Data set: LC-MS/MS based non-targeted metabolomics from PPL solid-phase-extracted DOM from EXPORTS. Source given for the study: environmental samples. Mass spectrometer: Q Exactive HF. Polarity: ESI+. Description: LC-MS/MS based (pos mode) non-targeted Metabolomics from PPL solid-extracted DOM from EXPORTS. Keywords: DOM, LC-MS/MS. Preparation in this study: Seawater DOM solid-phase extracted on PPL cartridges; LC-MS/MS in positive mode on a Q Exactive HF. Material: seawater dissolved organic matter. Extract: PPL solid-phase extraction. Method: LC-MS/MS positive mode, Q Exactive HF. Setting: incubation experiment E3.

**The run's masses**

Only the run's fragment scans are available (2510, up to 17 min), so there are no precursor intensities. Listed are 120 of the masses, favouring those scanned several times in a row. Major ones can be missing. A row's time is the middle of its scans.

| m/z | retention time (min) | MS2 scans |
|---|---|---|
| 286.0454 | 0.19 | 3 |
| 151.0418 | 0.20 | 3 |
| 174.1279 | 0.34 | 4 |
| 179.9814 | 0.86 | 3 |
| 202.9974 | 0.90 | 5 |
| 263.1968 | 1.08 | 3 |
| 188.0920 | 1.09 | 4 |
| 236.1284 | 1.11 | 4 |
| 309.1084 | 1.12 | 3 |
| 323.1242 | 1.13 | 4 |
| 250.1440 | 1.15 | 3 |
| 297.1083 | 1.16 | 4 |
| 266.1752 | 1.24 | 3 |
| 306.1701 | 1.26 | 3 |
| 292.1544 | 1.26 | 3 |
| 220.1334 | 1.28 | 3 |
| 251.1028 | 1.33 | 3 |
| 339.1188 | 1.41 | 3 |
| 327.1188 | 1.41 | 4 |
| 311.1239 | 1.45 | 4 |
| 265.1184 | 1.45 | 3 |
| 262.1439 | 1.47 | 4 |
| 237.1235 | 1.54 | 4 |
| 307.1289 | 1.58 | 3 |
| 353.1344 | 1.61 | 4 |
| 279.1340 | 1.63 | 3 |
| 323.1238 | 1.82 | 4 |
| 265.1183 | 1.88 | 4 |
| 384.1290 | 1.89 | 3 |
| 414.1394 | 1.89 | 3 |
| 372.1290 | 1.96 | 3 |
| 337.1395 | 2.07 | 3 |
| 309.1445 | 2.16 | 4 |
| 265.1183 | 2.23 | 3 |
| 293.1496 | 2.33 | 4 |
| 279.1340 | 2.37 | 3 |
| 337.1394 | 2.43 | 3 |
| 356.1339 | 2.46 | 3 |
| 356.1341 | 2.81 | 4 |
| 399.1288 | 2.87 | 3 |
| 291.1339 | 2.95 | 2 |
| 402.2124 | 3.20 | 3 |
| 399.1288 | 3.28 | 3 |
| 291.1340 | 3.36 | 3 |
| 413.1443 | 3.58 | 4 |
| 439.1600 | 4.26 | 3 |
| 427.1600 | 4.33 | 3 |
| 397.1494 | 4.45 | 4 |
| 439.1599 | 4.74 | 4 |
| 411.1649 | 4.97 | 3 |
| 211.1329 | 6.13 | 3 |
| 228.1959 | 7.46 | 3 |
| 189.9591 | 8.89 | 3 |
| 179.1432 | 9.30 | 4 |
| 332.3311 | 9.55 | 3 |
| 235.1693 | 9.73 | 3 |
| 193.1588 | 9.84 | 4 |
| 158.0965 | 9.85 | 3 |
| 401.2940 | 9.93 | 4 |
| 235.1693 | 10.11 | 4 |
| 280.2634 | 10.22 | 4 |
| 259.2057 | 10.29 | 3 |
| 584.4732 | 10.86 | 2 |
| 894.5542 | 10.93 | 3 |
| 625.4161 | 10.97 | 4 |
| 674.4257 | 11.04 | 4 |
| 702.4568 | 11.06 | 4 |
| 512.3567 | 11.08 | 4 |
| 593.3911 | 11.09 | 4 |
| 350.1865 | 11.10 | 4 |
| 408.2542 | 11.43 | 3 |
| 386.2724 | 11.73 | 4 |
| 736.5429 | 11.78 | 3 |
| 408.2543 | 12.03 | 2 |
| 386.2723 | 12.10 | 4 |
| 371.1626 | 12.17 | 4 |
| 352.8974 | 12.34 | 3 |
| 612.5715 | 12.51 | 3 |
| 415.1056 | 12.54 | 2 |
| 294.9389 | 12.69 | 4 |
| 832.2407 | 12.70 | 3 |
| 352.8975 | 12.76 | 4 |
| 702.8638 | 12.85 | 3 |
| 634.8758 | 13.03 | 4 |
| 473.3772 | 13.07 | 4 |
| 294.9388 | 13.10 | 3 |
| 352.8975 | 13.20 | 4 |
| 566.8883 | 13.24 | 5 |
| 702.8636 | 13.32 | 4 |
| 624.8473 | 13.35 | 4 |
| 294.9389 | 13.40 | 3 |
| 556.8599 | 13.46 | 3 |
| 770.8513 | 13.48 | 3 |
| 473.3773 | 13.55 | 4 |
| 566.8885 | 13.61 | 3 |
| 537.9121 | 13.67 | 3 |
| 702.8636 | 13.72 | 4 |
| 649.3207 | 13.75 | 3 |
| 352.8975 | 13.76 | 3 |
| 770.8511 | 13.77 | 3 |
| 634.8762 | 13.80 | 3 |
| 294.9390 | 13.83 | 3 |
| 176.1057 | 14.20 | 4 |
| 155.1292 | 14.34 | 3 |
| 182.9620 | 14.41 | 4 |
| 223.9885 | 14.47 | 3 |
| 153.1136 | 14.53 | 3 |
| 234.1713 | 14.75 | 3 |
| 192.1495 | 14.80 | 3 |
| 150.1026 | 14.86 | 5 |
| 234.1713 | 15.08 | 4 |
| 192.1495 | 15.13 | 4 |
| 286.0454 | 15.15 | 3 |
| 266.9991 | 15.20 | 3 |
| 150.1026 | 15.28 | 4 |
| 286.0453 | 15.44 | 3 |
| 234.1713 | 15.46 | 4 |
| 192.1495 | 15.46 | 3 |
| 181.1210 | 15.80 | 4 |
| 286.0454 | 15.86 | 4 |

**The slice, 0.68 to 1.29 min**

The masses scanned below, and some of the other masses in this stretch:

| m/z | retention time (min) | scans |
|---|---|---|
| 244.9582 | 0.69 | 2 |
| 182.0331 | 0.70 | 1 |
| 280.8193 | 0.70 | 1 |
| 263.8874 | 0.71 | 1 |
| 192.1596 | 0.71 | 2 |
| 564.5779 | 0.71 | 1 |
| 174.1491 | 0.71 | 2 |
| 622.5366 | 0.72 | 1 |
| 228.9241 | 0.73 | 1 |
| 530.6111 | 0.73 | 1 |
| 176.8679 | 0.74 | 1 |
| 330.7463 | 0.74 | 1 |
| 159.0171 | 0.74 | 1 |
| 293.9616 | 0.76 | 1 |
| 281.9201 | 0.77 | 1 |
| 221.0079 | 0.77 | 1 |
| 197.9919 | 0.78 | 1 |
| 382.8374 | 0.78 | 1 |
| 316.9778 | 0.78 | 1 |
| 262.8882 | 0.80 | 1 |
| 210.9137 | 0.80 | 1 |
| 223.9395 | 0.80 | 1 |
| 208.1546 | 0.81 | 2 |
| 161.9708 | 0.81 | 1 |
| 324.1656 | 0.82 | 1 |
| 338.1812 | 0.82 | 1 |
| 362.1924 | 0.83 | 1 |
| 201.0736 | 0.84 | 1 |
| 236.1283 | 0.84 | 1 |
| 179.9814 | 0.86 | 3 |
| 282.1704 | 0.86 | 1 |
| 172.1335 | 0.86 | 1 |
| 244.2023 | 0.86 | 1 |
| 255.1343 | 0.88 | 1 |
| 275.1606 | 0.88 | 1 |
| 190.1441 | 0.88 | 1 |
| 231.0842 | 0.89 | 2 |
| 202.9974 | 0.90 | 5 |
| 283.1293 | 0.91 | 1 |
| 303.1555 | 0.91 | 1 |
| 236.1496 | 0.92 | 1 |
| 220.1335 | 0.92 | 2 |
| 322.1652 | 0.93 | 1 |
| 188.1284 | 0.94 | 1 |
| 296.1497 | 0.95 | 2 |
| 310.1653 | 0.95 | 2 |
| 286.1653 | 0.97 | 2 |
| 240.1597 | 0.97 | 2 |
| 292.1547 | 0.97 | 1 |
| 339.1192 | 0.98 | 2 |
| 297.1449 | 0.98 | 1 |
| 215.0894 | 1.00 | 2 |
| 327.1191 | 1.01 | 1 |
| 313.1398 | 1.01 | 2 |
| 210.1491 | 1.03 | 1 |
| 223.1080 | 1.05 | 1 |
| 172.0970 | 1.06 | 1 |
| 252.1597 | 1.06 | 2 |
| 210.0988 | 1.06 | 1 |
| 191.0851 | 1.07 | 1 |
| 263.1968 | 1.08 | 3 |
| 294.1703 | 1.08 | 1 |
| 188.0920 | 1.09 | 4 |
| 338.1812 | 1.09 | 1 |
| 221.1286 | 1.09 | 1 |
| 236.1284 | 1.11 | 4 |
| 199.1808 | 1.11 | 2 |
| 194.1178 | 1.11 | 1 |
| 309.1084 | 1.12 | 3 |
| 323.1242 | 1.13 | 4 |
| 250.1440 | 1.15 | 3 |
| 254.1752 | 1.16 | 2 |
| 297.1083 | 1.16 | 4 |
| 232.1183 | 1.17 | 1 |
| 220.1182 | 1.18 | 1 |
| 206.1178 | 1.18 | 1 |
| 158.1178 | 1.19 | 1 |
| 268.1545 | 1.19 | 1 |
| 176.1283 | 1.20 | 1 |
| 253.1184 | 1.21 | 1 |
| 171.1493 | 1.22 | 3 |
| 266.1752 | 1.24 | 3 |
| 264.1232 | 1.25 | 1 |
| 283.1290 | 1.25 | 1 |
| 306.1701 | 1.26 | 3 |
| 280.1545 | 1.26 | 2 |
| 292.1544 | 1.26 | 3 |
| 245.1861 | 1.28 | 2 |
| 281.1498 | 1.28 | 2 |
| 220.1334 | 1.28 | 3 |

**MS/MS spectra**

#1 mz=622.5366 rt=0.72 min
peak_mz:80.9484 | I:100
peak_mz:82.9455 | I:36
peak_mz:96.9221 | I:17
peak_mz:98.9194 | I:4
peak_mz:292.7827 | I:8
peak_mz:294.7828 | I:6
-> Likely inorganic or metal-containing ion. Estimated probability 0.80.

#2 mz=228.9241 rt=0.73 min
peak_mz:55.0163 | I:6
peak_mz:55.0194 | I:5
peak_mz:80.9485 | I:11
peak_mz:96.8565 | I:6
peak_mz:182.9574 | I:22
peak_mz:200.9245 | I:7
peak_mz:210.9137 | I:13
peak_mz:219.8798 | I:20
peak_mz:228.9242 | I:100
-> Likely inorganic or metal-containing ion. Estimated probability 0.65.

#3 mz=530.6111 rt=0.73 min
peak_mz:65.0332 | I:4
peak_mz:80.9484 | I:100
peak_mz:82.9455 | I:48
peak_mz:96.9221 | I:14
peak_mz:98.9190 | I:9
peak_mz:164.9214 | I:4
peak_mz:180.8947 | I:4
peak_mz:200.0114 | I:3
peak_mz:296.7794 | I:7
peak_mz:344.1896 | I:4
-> Likely inorganic or metal-containing ion. Estimated probability 0.80.

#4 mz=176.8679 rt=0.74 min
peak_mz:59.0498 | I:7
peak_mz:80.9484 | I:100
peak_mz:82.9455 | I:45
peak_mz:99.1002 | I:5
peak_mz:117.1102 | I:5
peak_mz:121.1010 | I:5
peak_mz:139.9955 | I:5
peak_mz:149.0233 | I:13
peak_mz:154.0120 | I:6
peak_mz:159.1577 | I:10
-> Likely inorganic or metal-containing ion. Estimated probability 0.80.

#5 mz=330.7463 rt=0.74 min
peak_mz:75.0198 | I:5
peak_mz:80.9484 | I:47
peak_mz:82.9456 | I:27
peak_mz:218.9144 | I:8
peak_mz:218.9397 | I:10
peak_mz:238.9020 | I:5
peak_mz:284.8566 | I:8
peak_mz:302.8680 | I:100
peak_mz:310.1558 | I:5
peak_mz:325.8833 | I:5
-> Likely inorganic or metal-containing ion. Estimated probability 0.80.

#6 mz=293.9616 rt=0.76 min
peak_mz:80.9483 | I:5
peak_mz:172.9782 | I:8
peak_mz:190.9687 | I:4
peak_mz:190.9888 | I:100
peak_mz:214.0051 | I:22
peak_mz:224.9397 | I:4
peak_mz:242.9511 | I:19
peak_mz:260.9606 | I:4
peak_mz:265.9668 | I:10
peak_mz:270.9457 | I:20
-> Likely inorganic or metal-containing ion. Estimated probability 0.80.

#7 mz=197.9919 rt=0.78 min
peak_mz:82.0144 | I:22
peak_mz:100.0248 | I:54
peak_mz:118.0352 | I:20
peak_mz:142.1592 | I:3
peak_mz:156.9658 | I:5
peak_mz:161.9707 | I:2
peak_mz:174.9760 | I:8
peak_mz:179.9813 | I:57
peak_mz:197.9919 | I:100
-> Neutral losses: H2O to 179.9813, SO3 to 118.0352. Formula: undetermined. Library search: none.

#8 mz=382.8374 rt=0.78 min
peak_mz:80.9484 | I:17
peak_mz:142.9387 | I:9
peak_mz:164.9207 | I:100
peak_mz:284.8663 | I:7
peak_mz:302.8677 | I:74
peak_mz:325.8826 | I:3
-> Likely inorganic or metal-containing ion. Estimated probability 0.80.

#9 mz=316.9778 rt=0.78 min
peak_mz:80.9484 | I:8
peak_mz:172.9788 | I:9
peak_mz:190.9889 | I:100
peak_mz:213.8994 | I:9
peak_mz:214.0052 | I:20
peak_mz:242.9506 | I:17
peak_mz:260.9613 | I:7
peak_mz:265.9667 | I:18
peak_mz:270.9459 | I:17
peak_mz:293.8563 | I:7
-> Likely inorganic or metal-containing ion. Estimated probability 0.80.

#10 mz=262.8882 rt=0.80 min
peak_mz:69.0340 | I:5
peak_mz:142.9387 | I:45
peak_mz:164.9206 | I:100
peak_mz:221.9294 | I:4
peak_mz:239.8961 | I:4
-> Likely inorganic or metal-containing ion. Estimated probability 0.80.

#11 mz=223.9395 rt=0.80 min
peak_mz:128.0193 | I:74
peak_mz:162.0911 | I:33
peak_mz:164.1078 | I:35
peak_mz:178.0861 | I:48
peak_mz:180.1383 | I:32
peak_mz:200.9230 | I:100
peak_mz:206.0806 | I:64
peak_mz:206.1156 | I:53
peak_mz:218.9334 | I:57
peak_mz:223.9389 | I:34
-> Formula: undetermined. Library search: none.

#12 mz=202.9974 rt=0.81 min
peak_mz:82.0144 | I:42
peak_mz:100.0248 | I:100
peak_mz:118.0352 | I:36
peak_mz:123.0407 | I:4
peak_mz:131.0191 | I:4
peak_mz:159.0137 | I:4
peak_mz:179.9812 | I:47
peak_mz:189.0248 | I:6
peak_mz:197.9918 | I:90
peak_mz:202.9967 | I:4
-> Likely magnesium adduct ion: MgC4H7N2O4S+. Estimated probability 0.50.

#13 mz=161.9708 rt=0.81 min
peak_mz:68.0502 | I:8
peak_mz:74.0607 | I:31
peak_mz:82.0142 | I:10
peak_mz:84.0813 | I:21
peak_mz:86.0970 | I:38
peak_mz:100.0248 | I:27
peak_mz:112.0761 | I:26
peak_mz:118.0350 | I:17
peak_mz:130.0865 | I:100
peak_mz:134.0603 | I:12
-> Formula: undetermined. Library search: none.

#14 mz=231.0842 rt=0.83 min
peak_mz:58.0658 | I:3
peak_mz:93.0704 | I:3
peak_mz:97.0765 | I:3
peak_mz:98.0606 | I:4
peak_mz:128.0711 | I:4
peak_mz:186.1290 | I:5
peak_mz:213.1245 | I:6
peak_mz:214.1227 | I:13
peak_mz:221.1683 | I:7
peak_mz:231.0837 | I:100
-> By mass alone: 128.0711 C6H10NO2+, 98.0606 C5H8NO+, 97.0765 C5H9N2+, 93.0704 C7H9+, 58.0658 C3H8N+. Formula: undetermined. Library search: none.

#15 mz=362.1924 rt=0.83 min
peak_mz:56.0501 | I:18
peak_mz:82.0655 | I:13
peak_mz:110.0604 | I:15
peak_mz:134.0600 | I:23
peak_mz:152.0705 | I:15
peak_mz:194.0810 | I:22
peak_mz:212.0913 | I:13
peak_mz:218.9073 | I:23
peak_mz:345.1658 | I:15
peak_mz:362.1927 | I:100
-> Ion C15H28N3O7+, likely [M+H]+ of C15H27N3O7; structure open. A better scan would help confirm this. Estimated probability 0.75.
Assigned peaks: m/z 362.1927 C15H28N3O7+ precursor | m/z 345.1658 C15H25N2O7+ (NH3 lost) | m/z 194.0810 C10H12NO3+ | m/z 152.0705 C8H10NO2+ | m/z 134.0600 C8H8NO+ | m/z 110.0604 C6H8NO+ | m/z 82.0655 C5H8N+ | m/z 56.0501 C3H6N+

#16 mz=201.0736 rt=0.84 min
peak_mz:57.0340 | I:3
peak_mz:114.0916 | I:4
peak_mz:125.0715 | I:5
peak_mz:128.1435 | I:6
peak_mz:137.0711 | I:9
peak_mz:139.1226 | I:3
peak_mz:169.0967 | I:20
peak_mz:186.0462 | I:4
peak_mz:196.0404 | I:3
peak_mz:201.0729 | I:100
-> By mass alone: 137.0711 C7H9N2O+, 125.0715 C6H9N2O+, 57.0340 C3H5O+. Formula: undetermined. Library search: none.

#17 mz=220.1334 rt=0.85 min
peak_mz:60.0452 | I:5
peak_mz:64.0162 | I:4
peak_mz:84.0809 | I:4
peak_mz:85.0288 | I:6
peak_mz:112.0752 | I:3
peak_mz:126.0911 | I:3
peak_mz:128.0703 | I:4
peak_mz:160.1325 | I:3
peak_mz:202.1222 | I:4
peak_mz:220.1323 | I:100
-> By mass alone: 85.0288 C4H5O2+, 84.0809 C5H10N+. Possible markers: 84.0809 (lysine or pipecolate immonium). Formula: undetermined. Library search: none.

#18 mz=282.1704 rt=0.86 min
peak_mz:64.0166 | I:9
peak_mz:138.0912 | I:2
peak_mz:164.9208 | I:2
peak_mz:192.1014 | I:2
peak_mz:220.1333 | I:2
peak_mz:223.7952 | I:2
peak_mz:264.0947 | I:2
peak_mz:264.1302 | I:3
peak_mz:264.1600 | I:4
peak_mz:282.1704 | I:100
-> Best ion formula, uncertain: C15H24NO4+. Estimated probability 0.79.
Assigned peaks: m/z 282.1704 C15H24NO4+ precursor | m/z 264.1600 C15H22NO3+ (H2O lost) | m/z 220.1333 C13H18NO2+ (C2H6O2 lost) | m/z 138.0912 C8H12NO+ (C7H12O3 lost)
Candidates for C15H23NO4 [M+H]+, with the chance of each: ethyl 4-[bis(2-hydroxypropyl)amino]benzoate, CCOC(=O)c1ccc(N(CC(C)O)CC(C)O)cc1: 0.15 | something else: 0.85

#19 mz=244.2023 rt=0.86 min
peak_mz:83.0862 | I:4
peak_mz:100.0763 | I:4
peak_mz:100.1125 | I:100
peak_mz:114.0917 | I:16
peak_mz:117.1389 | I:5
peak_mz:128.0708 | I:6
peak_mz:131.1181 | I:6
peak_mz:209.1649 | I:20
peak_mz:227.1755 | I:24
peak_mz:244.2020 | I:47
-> [M+H]+ of C12H25N3O2; best candidate, uncertain: N'-(6-aminohexyl)hexanediamide, NCCCCCCNC(=O)CCCCC(N)=O. Estimated probability 0.51.
Assigned peaks: m/z 244.2020 C12H26N3O2+ precursor | m/z 227.1755 C12H23N2O2+ (NH3 lost) | m/z 209.1649 C12H21N2O+ (H2O + NH3 lost) | m/z 131.1181 C6H15N2O+ (C6H11NO lost) | m/z 128.0708 C6H10NO2+ (C6H16N2 lost) | m/z 117.1389 C6H17N2+ (C6H9NO2 lost) | m/z 114.0917 C6H12NO+ (C6H14N2O lost) | m/z 100.1125 C6H14N+ (C6H12N2O2 lost) | m/z 83.0862 C6H11+ (C6H15N3O2 lost)
Candidates for C12H25N3O2 [M+H]+, with the chance of each: N'-(6-aminohexyl)hexanediamide, NCCCCCCNC(=O)CCCCC(N)=O: 0.51 | something else: 0.49

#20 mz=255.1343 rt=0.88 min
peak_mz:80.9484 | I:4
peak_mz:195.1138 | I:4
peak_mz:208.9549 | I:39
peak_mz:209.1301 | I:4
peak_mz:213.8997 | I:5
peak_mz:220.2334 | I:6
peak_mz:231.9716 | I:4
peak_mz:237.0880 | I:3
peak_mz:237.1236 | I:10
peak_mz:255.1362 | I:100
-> Neutral losses: H2O to 237.1236, CH2O2 to 209.1301, C2H4O2 to 195.1138. Formula: undetermined. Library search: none.

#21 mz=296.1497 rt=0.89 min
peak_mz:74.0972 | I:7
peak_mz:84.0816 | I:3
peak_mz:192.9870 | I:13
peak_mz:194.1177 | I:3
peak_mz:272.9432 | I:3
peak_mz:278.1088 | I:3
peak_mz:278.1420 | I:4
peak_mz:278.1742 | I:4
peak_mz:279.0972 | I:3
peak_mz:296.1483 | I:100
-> Formula: undetermined. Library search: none.

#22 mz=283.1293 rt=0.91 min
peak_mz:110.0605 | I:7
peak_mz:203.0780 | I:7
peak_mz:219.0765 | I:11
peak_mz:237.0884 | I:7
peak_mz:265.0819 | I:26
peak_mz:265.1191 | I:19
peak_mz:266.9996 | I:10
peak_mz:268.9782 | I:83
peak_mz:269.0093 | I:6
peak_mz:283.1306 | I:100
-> Best ion formula, uncertain: C13H19N2O5+. Another ion of the same compound would help confirm this.

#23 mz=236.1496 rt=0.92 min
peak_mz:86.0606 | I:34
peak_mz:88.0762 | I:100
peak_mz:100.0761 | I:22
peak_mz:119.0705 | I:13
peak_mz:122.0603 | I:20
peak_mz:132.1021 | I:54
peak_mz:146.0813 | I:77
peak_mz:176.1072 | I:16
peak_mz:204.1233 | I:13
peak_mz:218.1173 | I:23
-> Best ion formula, uncertain: C10H22NO5+. Estimated probability 0.56.
Assigned peaks: m/z 204.1233 C9H18NO4+ (CH4O lost) | m/z 146.0813 C6H12NO3+ (C4H10O2 lost) | m/z 132.1021 C6H14NO2+ (C4H8O3 lost) | m/z 122.0603 C7H8NO+ | m/z 119.0705 C5H11O3+ (C5H11NO2 lost) | m/z 100.0761 C5H10NO+ (C5H12O4 lost) | m/z 88.0762 C4H10NO+ (C6H12O4 lost) | m/z 86.0606 C4H8NO+ (C6H14O4 lost)

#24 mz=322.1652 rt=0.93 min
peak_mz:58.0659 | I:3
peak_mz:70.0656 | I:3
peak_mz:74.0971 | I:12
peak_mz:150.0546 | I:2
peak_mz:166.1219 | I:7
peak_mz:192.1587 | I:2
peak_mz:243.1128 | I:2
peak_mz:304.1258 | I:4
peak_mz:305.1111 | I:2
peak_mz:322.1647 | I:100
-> Best ion formula, uncertain: C17H24NO5+. A better scan would help confirm this. Estimated probability 0.72.
Assigned peaks: m/z 322.1647 C17H24NO5+ precursor | m/z 150.0546 C8H8NO2+ (C9H16O3 lost) | m/z 74.0971 C4H12N+ | m/z 70.0656 C4H8N+ | m/z 58.0659 C3H8N+

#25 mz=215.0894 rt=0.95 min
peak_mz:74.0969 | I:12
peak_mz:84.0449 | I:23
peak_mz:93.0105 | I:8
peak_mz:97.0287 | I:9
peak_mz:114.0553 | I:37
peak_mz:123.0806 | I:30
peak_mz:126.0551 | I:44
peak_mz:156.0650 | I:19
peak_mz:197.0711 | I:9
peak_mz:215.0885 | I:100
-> By mass alone: 84.0449 C4H6NO+. Possible markers: 84.0449 (glutamate or glutamine fragment). Formula: undetermined. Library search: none.

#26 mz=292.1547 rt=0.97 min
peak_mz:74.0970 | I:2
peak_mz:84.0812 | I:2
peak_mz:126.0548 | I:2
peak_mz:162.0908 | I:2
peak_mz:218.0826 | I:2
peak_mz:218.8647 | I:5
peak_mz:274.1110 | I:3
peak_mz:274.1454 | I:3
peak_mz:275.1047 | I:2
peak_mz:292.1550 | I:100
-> Best ion formula, uncertain: C16H22NO4+. A better scan would help confirm this.

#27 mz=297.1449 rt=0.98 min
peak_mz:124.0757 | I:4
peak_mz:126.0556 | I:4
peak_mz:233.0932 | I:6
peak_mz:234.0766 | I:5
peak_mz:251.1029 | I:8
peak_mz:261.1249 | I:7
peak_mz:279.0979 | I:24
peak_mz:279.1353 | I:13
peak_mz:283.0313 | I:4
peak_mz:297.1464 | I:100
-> Ion C14H21N2O5+, likely [M+H]+ of C14H20N2O5; structure open. A better scan would help confirm this. Estimated probability 0.70.
Assigned peaks: m/z 297.1464 C14H21N2O5+ precursor | m/z 279.1353 C14H19N2O4+ (H2O lost) | m/z 261.1249 C14H17N2O3+ (2 H2O lost) | m/z 251.1029 C12H15N2O4+ (C2H6O lost) | m/z 234.0766 C12H12NO4+ | m/z 233.0932 C12H13N2O3+ | m/z 126.0556 C6H8NO2+ (C8H13NO3 lost) | m/z 124.0757 C7H10NO+ (C7H11NO4 lost)

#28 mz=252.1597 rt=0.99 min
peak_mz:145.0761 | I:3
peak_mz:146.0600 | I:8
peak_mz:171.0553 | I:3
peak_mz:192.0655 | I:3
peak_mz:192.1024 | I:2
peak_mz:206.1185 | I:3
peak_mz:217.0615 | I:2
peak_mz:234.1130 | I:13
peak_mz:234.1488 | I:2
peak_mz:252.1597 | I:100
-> Ion formula C14H22NO3+; adduct and structure open. A better scan would help confirm this.

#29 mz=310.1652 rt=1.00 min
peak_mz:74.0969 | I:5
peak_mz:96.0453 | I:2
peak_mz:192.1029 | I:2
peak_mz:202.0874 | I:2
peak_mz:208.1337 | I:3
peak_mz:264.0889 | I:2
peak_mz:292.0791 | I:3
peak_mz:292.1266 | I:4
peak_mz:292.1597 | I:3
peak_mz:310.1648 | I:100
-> Best ion formula, uncertain: C16H24NO5+. Another ion of the same compound would help confirm this.

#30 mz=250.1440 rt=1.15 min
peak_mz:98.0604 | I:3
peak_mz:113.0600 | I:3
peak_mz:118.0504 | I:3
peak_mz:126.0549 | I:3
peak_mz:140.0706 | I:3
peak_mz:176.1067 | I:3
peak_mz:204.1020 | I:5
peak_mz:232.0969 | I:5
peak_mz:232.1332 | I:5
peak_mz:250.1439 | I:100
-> Ion formula C14H20NO3+; adduct and structure open. Estimated probability 0.97.
Assigned peaks: m/z 250.1439 C14H20NO3+ precursor | m/z 232.1332 C14H18NO2+ (H2O lost) | m/z 204.1020 C12H14NO2+ (C2H6O lost) | m/z 176.1067 C11H14NO+ (C3H6O2 lost) | m/z 140.0706 C7H10NO2+ (C7H10O lost) | m/z 126.0549 C6H8NO2+ (C8H12O lost) | m/z 118.0504 C4H8NO3+ (C10H12 lost) | m/z 113.0600 C6H9O2+ (C8H11NO lost) | m/z 98.0604 C5H8NO+ (C9H12O2 lost)

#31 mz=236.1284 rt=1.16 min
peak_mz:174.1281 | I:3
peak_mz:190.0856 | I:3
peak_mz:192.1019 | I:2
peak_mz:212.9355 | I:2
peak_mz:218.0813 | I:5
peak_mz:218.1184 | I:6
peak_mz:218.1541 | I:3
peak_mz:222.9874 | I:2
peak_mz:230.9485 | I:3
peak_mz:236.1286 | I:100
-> Ion formula C13H18NO3+; adduct and structure open.

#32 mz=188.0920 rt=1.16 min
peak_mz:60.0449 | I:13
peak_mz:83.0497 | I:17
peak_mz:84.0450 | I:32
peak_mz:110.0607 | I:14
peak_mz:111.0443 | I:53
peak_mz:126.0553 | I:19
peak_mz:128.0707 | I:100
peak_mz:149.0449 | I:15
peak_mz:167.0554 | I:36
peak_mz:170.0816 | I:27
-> Ion formula C8H14NO4+; adduct and structure open. Estimated probability 1.00. Class: Organooxygen compounds.
Assigned peaks: m/z 170.0816 C8H12NO3+ (H2O lost) | m/z 128.0707 C6H10NO2+ (C2H4O2 lost) | m/z 126.0553 C6H8NO2+ (C2H6O2 lost) | m/z 111.0443 C6H7O2+ (C2H7NO2 lost) | m/z 110.0607 C6H8NO+ (C2H6O3 lost) | m/z 84.0450 C4H6NO+ (C4H8O3 lost) | m/z 83.0497 C5H7O+ (C3H7NO3 lost) | m/z 60.0449 C2H6NO+ (C6H8O3 lost)

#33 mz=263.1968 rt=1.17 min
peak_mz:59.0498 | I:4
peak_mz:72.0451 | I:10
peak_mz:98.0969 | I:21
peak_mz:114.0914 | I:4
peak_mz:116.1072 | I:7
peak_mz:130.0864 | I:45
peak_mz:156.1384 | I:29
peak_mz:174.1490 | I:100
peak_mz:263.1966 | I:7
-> Ion C12H27N2O4+, likely [M+H]+ of C12H26N2O4; structure open. Estimated probability 0.98.
Assigned peaks: m/z 263.1966 C12H27N2O4+ precursor | m/z 174.1490 C9H20NO2+ (C3H7NO2 lost) | m/z 156.1384 C9H18NO+ (C3H9NO3 lost) | m/z 130.0864 C6H12NO2+ (C6H15NO2 lost) | m/z 116.1072 C6H14NO+ (C6H13NO3 lost) | m/z 114.0914 C6H12NO+ (C6H15NO3 lost) | m/z 98.0969 C6H12N+ (C6H15NO4 lost) | m/z 72.0451 C3H6NO+ (C9H21NO3 lost) | m/z 59.0498 C3H7O+

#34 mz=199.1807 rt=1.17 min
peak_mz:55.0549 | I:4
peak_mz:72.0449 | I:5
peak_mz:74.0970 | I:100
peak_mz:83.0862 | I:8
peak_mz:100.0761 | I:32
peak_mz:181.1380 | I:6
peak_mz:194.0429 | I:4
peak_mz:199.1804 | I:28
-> Ion C11H23N2O+, likely [M+H]+ of C11H22N2O; structure open. Estimated probability 0.94. Class: Organic carbonic acids and derivatives.
Assigned peaks: m/z 199.1804 C11H23N2O+ precursor | m/z 100.0761 C5H10NO+ (C6H13N lost) | m/z 83.0862 C6H11+ (C5H12N2O lost) | m/z 74.0970 C4H12N+ (C7H11NO lost) | m/z 72.0449 C3H6NO+ (C8H17N lost) | m/z 55.0549 C4H7+ (C7H16N2O lost)
Candidates for C11H22N2O [M+H]+, with the chance of each: 3-cyclohexyl-1,1-diethylurea, CCN(CC)C(=O)NC1CCCCC1: 0.20 | something else: 0.80

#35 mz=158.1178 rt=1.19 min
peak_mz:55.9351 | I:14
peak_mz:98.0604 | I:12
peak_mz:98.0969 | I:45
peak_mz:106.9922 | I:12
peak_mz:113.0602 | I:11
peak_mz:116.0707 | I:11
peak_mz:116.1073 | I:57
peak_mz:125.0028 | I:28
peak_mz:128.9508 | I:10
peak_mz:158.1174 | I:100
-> Ion formula C8H16NO2+; adduct and structure open. Estimated probability 0.97.
Assigned peaks: m/z 158.1174 C8H16NO2+ precursor | m/z 116.1073 C6H14NO+ (C2H2O lost) | m/z 116.0707 C5H10NO2+ (C3H6 lost) | m/z 113.0602 C6H9O2+ (C2H7N lost) | m/z 98.0969 C6H12N+ (C2H4O2 lost) | m/z 98.0604 C5H8NO+ (C3H8O lost)

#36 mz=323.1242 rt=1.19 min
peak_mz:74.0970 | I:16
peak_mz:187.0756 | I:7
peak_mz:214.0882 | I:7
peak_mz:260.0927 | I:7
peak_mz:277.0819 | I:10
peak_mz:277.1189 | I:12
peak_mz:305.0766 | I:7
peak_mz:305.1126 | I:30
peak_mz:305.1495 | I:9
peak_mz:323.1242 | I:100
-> Ion formula C15H19N2O6+; adduct and structure open. A better scan would help confirm this. Estimated probability 0.96.
Assigned peaks: m/z 323.1242 C15H19N2O6+ precursor | m/z 277.1189 C14H17N2O4+ (CH2O2 lost) | m/z 277.0819 C13H13N2O5+ (C2H6O lost) | m/z 260.0927 C14H14NO4+ (CH5NO2 lost) | m/z 187.0756 C12H11O2+ (C3H8N2O4 lost) | m/z 74.0970 C4H12N+

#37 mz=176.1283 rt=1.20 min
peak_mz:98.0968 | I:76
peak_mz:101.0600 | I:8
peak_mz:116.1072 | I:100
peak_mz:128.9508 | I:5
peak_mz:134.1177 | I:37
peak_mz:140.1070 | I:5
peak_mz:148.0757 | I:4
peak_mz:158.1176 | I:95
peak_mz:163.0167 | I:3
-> Ion C8H18NO3+, likely [M+H]+ of C8H17NO3; structure open. Estimated probability 0.99.
Assigned peaks: m/z 158.1176 C8H16NO2+ (H2O lost) | m/z 140.1070 C8H14NO+ (2 H2O lost) | m/z 134.1177 C6H16NO2+ (C2H2O lost) | m/z 116.1072 C6H14NO+ (C2H4O2 lost) | m/z 101.0600 C5H9O2+ (C3H9NO lost) | m/z 98.0968 C6H12N+ (C2H6O3 lost)
Candidates for C8H17NO3 [M+H]+, with the chance of each: N,N-bis(2-hydroxypropyl)acetamide, CC(=O)N(CC(C)O)CC(C)O: 0.12 | something else: 0.88

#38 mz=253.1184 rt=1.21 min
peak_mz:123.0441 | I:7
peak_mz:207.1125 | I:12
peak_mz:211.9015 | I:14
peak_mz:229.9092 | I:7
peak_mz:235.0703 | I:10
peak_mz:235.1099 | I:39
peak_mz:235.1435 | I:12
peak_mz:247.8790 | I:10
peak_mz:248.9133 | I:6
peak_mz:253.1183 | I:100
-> Ion C12H17N2O4+, likely [M+H]+ of C12H16N2O4; structure open.

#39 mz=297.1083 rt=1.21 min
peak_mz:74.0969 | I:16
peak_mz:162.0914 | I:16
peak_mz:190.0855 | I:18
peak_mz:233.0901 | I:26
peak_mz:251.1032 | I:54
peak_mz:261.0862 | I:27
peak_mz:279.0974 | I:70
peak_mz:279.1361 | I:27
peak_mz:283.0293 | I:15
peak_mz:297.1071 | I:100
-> Neutral losses: CH2O2 to 251.1032. By mass alone: 162.0914 C10H12NO+, 74.0969 C4H12N+. Formula: undetermined. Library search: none.

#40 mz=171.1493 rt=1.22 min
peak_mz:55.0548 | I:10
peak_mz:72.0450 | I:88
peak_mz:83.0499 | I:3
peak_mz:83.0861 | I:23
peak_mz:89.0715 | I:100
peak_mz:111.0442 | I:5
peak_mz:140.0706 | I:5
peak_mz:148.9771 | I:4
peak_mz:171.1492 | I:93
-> Ion C9H19N2O+, likely [M+H]+ of C9H18N2O; structure open. Estimated probability 0.89.
Assigned peaks: m/z 171.1492 C9H19N2O+ precursor | m/z 89.0715 C3H9N2O+ (C6H10 lost) | m/z 83.0861 C6H11+ (C3H8N2O lost) | m/z 72.0450 C3H6NO+ (C6H13N lost) | m/z 55.0548 C4H7+ (C5H12N2O lost)
Candidates for C9H18N2O [M+H]+, with the chance of each: 3-Cyclohexyl-1,1-dimethylurea, CN(C)C(=O)NC1CCCCC1: 0.14 | something else: 0.86

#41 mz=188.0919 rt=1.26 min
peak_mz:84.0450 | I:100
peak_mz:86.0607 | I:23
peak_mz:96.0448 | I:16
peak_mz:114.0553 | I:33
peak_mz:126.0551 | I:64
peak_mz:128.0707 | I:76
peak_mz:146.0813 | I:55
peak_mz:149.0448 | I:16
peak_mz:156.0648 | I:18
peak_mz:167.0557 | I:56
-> Ion formula C8H14NO4+; adduct and structure open. Estimated probability 1.00. Class: Organooxygen compounds.
Assigned peaks: m/z 146.0813 C6H12NO3+ (C2H2O lost) | m/z 128.0707 C6H10NO2+ (C2H4O2 lost) | m/z 126.0551 C6H8NO2+ (C2H6O2 lost) | m/z 114.0553 C5H8NO2+ (C3H6O2 lost) | m/z 96.0448 C5H6NO+ (C3H8O3 lost) | m/z 86.0607 C4H8NO+ (C4H6O3 lost) | m/z 84.0450 C4H6NO+ (C4H8O3 lost)

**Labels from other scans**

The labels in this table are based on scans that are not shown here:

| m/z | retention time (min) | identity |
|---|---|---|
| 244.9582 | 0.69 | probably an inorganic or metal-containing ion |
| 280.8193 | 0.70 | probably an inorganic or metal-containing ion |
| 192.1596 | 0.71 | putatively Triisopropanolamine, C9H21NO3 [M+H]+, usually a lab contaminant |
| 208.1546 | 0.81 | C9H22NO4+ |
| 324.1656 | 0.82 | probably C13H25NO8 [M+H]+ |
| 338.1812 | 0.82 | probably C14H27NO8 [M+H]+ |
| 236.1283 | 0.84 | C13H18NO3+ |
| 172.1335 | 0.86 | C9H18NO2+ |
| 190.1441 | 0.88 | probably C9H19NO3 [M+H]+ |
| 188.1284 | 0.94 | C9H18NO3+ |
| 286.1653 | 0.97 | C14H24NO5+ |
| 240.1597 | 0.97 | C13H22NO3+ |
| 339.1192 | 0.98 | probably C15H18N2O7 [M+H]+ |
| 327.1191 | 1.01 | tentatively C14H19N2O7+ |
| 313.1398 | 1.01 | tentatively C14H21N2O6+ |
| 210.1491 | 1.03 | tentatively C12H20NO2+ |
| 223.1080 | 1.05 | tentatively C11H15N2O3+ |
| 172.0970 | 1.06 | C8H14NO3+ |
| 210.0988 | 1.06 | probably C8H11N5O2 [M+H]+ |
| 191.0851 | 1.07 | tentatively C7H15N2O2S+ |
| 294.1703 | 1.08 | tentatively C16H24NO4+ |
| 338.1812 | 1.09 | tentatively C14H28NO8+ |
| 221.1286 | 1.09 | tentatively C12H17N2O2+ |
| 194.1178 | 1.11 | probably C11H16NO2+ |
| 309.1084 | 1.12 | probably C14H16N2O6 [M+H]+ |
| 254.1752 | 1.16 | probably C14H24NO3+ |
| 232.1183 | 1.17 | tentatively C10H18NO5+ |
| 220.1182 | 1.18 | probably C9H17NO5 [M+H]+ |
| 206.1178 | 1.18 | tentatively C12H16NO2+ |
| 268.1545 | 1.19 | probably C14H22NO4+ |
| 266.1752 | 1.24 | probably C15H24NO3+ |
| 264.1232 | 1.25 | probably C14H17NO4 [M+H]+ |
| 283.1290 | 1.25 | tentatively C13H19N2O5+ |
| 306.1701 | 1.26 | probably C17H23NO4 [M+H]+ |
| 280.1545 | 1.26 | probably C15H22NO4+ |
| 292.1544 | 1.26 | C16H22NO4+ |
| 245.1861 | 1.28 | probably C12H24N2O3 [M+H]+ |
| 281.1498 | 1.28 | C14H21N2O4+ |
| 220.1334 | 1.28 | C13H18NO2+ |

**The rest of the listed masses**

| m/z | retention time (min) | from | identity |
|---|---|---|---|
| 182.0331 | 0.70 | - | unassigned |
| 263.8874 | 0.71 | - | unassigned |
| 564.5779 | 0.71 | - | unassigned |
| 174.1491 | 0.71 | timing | probably [M+H-H2O]+ of the molecule that gives 192.1596 (putatively Triisopropanolamine), usually a lab contaminant |
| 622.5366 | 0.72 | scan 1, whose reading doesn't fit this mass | unassigned |
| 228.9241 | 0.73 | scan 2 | probably an inorganic or metal-containing ion |
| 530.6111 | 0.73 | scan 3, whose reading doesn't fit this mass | unassigned |
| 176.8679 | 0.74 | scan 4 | probably an inorganic or metal-containing ion |
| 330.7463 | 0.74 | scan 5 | probably an inorganic or metal-containing ion |
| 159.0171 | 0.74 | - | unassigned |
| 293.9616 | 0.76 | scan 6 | probably an inorganic or metal-containing ion |
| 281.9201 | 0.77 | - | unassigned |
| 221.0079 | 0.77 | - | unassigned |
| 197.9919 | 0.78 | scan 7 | unassigned |
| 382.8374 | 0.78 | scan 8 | probably an inorganic or metal-containing ion |
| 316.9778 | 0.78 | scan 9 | probably an inorganic or metal-containing ion |
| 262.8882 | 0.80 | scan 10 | probably an inorganic or metal-containing ion |
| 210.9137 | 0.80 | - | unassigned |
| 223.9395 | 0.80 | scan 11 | unassigned |
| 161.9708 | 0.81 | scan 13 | unassigned |
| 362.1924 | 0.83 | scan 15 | probably C15H27N3O7 [M+H]+ |
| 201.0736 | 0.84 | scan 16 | unassigned |
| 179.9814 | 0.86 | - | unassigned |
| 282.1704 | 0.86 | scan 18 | tentatively C15H24NO4+ |
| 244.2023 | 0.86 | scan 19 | tentatively N'-(6-aminohexyl)hexanediamide, C12H25N3O2 [M+H]+, usually a lab contaminant |
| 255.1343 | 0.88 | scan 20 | unassigned |
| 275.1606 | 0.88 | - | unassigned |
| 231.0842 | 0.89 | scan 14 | unassigned |
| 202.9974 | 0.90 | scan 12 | probably a magnesium adduct ion |
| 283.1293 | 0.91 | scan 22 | tentatively C13H19N2O5+ |
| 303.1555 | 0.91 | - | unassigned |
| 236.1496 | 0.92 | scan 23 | tentatively C10H22NO5+ |
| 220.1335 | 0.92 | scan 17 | unassigned |
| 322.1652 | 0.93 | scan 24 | tentatively C17H24NO5+ |
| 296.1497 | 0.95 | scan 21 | unassigned |
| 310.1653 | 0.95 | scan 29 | tentatively C16H24NO5+ |
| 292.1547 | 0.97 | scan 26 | tentatively C16H22NO4+ |
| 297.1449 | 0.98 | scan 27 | probably C14H20N2O5 [M+H]+ |
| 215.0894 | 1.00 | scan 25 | unassigned |
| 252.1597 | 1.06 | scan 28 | probably C14H22NO3+ |
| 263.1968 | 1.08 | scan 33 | probably C12H26N2O4 [M+H]+ |
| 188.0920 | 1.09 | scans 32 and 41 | C8H14NO4+ |
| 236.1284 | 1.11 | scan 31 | probably C13H18NO3+ |
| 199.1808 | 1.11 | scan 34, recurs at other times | probably C11H22N2O [M+H]+ (perhaps background, or a peak's tail) |
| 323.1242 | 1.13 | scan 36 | probably C15H19N2O6+ |
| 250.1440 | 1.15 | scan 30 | C14H20NO3+ |
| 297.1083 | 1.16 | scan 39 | unassigned |
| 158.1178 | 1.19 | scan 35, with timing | probably [M+H-H2O]+ of the molecule that gives 176.1283 (C8H17NO3) |
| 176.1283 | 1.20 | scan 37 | probably C8H17NO3 [M+H]+ |
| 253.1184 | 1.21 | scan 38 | probably C12H16N2O4 [M+H]+ |
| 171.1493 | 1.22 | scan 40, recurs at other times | probably C9H18N2O [M+H]+ (perhaps background, or a peak's tail) |

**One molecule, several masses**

- At 0.71 min, 2 masses probably come from one molecule, putatively Triisopropanolamine (C9H21NO3), usually a lab contaminant: 192.1596 [M+H]+ and 174.1491 [M+H-H2O]+.
- At 1.20 min, 2 masses probably come from one molecule, C8H17NO3: 176.1283 [M+H]+ and 158.1178 [M+H-H2O]+.